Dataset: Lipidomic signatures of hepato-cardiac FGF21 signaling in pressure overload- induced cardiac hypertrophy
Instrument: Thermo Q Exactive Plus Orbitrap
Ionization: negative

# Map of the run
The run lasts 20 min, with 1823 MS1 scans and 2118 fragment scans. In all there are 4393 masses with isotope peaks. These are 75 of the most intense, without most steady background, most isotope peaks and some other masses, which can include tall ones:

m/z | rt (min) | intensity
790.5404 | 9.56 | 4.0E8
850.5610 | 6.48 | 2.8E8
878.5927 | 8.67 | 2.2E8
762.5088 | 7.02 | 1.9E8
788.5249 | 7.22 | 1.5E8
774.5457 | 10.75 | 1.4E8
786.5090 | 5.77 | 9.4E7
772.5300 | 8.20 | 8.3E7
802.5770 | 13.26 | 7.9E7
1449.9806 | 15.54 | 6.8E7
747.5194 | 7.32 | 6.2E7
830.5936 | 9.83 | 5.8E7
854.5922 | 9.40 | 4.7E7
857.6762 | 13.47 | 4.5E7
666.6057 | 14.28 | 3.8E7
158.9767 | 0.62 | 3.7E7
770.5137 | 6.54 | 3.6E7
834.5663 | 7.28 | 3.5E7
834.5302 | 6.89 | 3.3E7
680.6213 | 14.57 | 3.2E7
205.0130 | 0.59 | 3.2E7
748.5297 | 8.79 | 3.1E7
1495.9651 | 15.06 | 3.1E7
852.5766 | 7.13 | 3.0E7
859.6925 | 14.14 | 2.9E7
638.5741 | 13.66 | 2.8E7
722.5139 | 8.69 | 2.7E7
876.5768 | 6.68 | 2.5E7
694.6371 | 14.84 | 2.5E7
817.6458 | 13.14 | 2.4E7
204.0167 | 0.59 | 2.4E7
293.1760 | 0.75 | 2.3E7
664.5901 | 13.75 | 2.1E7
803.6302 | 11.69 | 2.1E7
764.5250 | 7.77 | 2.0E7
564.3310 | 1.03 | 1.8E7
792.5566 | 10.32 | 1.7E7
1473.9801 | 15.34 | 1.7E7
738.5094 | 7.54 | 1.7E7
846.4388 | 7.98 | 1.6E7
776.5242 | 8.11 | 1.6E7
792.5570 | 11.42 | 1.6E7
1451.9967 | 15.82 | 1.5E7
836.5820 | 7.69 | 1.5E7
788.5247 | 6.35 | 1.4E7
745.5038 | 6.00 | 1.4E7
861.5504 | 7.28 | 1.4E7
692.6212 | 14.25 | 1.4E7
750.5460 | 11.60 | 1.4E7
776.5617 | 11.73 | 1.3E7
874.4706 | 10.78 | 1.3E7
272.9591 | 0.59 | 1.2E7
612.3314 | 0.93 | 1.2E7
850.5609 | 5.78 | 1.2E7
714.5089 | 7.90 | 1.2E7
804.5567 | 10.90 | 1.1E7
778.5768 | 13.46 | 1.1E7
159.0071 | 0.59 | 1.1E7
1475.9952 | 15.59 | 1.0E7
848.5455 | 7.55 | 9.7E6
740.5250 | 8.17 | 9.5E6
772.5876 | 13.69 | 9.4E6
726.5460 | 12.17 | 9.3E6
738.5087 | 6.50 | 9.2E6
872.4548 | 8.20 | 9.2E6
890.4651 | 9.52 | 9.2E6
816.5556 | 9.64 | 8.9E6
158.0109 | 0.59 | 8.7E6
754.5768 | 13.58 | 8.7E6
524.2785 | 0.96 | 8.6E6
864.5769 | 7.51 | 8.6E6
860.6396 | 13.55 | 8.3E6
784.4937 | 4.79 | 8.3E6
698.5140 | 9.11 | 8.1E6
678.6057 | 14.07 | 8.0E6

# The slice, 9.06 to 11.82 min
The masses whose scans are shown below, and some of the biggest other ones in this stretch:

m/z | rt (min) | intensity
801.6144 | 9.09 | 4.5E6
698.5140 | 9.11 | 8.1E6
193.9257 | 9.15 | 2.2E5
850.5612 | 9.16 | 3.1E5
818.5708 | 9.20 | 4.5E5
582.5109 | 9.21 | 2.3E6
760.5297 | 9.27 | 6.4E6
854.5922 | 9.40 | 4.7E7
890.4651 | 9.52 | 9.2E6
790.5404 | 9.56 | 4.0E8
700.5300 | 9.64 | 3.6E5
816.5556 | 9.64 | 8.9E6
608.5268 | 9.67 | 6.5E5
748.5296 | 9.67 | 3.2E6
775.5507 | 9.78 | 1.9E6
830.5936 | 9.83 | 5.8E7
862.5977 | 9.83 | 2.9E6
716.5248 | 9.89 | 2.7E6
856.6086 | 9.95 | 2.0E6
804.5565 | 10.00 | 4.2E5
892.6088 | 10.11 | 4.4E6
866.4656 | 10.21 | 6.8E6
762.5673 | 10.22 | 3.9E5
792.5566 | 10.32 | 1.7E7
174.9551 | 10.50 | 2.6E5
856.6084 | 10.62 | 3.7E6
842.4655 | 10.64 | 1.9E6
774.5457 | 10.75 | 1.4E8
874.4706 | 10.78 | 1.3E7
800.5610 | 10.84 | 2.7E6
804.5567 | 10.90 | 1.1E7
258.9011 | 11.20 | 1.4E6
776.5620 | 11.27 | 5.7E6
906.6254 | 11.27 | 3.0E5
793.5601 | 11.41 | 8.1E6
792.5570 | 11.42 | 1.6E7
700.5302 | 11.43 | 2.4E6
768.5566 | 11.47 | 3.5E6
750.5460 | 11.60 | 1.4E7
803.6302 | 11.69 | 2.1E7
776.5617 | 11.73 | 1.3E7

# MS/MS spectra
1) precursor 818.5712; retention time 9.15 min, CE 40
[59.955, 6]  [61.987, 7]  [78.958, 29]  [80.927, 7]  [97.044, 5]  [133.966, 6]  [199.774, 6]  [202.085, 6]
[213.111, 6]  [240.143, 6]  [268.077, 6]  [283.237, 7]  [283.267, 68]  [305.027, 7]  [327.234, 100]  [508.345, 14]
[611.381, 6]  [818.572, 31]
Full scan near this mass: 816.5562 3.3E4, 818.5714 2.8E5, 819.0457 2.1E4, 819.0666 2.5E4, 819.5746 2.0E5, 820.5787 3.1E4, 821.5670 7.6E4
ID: Ion C47H81NO8P-, likely [M-H]- of C47H82NO8P; structure open.

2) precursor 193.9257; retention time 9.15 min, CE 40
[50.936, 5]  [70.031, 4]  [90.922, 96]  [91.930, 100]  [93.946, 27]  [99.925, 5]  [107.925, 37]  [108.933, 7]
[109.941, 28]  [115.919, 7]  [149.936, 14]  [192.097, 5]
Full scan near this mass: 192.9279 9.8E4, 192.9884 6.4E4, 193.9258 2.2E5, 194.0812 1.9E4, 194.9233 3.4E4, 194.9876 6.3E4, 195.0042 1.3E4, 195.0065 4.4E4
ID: Likely inorganic or metal-containing ion. Confidence 0.80.

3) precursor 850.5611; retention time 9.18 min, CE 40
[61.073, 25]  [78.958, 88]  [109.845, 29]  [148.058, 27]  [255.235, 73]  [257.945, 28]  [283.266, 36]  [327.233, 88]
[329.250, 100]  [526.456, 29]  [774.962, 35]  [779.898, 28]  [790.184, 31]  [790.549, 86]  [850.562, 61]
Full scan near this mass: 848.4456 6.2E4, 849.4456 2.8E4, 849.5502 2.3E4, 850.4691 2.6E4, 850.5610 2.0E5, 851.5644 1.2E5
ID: Composition C47H81NO10P-; not identified further. Another ion of the same compound would help confirm this.

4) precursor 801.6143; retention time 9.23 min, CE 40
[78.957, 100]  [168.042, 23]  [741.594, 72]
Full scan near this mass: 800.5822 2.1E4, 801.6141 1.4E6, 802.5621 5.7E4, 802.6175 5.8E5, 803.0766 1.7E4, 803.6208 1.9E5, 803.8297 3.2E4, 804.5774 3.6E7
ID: Composition C44H86N2O8P-; not identified further. Much of the strong signal is not assigned to this ion.

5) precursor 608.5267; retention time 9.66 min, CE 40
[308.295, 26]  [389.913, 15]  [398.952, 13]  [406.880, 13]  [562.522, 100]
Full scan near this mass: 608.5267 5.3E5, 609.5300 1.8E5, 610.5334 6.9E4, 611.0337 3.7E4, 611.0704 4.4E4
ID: Composition C37H70NO5-; not identified further.

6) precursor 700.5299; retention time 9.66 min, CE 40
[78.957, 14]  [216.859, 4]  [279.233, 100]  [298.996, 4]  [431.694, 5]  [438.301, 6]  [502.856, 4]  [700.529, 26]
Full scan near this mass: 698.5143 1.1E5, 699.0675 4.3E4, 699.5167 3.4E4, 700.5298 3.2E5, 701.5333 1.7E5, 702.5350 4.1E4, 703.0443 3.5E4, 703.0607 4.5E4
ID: A weak lead: PE O-34:2, C39H76NO7P, [M-H]-. Confidence 0.68.
Peaks: 700.529 C39H75NO7P- precursor; 279.233 C18H31O2-

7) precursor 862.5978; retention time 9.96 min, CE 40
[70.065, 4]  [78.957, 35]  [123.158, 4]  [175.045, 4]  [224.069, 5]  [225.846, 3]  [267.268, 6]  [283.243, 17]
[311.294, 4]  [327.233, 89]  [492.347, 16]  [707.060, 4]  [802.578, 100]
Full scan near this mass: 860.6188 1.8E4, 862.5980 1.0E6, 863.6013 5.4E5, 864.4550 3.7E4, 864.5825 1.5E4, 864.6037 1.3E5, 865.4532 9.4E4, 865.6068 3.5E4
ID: Composition C49H85NO9P-; not identified further.

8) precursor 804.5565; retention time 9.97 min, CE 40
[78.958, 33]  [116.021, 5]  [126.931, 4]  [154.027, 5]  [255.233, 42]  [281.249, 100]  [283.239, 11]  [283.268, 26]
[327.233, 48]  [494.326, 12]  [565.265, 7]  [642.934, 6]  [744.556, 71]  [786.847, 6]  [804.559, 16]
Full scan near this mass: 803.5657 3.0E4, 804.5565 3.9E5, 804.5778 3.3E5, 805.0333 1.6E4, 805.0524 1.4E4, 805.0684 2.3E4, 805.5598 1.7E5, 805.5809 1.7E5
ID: Likely the lipid PC 38:6 (C46H80NO8P, [M-H]-). Confidence 0.80.
Peaks: 804.559 C46H79NO8P- precursor; 327.233 C22H31O2-; 281.249 C18H33O2-; 255.233 C16H31O2-; 154.027 C3H9NO4P-

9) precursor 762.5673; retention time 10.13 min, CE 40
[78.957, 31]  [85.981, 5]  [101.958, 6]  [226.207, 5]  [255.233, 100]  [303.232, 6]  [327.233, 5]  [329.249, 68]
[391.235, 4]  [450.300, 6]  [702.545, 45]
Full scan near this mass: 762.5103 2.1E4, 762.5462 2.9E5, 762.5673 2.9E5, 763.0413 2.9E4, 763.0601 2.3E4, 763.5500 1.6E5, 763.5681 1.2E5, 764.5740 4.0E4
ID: Ion C41H81NO9P-, likely [M+HCOO]- of C40H80NO7P; structure open. Confidence 0.85. The spectrum may be mixed.
Peaks: 702.545 C39H77NO7P- (loss of C2H4O2); 450.300 C22H45NO6P-; 329.249 C22H33O2-; 327.233 C22H31O2-; 255.233 C16H31O2-

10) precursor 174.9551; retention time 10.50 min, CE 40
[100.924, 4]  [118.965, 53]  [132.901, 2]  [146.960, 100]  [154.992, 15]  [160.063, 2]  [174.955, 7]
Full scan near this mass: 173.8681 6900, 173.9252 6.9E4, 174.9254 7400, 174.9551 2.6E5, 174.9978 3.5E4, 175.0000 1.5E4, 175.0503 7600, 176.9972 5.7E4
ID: Likely inorganic or metal-containing ion. Confidence 0.80.

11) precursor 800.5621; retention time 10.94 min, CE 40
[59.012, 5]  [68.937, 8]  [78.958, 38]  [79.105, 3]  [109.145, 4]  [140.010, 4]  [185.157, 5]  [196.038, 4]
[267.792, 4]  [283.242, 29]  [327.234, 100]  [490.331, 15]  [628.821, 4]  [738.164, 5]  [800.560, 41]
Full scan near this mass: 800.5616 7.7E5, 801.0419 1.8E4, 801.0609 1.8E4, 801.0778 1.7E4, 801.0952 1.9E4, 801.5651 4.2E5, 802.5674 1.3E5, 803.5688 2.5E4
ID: Lipid PE O-42:8 (C47H80NO7P, [M-H]-); chains and positions are not fixed. A better scan would help confirm this. Confidence 0.93.
Peaks: 800.560 C47H79NO7P- precursor; 283.242 C21H31-; 196.038 C5H11NO5P-

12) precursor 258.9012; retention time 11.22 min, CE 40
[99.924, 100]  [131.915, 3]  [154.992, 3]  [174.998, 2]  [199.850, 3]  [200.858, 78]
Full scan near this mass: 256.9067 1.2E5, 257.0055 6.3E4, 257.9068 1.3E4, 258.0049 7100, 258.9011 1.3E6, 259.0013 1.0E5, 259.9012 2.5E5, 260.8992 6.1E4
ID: Likely inorganic or metal-containing ion. Confidence 0.80.

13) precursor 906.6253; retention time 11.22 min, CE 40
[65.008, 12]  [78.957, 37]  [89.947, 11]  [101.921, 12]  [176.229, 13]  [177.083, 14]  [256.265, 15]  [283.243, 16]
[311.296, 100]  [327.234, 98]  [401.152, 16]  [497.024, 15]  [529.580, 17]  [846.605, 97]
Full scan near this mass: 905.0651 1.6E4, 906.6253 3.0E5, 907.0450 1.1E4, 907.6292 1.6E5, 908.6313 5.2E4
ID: PC 20:0_22:6, C50H88NO8P, [M+HCOO]-; phosphatidylcholine by its class-specific fragments.
Peaks: 401.152 C22H26O5P-; 327.234 C22H31O2-; 311.296 C20H39O2-; 283.243 C21H31-; 256.265 C16H34NO-

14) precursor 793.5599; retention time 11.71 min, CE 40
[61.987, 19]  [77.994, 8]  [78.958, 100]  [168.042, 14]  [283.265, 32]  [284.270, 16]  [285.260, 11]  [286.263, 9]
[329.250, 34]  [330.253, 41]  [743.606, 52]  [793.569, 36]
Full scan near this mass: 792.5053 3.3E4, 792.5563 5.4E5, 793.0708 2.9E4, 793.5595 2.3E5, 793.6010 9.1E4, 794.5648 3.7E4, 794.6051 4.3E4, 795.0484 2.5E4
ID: Composition C45H79NO8P-; not identified further. What was isolated is the M+1 isotope of that ion.

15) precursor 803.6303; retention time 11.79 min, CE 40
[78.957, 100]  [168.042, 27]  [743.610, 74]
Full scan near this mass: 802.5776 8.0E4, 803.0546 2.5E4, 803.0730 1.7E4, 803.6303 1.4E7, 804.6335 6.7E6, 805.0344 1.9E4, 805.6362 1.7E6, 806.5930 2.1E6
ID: Composition C44H88N2O8P-; not identified further.

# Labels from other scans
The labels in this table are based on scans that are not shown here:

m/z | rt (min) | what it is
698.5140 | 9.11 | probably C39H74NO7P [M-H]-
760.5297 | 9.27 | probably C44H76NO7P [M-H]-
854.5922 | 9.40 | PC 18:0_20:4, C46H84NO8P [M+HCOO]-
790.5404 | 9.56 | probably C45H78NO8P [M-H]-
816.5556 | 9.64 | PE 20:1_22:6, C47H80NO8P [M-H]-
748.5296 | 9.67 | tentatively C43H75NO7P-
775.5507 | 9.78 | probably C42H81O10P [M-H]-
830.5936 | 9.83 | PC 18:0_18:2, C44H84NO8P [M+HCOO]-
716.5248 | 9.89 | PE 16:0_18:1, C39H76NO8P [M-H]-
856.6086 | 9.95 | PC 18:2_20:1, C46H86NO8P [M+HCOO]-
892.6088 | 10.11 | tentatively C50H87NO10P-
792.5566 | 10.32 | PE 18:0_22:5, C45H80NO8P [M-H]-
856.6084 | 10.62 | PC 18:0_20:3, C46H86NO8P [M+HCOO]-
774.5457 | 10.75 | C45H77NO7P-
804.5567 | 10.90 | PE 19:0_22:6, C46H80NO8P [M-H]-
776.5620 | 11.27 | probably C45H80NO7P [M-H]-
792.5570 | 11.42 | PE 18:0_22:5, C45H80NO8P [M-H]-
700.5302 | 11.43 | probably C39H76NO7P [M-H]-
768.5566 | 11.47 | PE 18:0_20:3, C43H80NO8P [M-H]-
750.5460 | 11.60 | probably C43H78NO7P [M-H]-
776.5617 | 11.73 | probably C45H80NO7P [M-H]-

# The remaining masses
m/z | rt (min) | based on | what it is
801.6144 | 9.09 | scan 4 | probably C44H86N2O8P- (the spectrum may be mixed)
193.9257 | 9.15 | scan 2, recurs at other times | probably an inorganic or metal-containing ion (perhaps background, or a peak's tail)
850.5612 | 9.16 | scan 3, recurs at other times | probably C47H81NO10P- (perhaps background, or a peak's tail)
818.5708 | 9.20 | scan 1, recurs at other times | probably C47H82NO8P [M-H]- (perhaps background, or a peak's tail)
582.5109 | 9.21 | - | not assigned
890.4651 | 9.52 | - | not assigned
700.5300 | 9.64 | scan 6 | tentatively PE O-34:2, C39H76NO7P [M-H]-
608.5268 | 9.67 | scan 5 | probably C37H70NO5-
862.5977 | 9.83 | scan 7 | probably C49H85NO9P-
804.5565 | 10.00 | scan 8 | likely PC 38:6, C46H80NO8P [M-H]-
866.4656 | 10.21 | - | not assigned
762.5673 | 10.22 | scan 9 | probably C40H80NO7P [M+HCOO]- (the spectrum may be mixed)
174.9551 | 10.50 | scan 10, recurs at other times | probably an inorganic or metal-containing ion (perhaps background, or a peak's tail)
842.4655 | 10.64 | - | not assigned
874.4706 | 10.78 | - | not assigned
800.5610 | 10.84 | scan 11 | likely PE O-42:8, C47H80NO7P [M-H]-
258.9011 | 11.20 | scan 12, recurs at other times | probably an inorganic or metal-containing ion (perhaps background, or a peak's tail)
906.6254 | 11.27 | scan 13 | PC 20:0_22:6, C50H88NO8P [M+HCOO]-
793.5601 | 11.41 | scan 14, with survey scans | probably an isotope peak of 792.5570
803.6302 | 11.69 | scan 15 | probably C44H88N2O8P-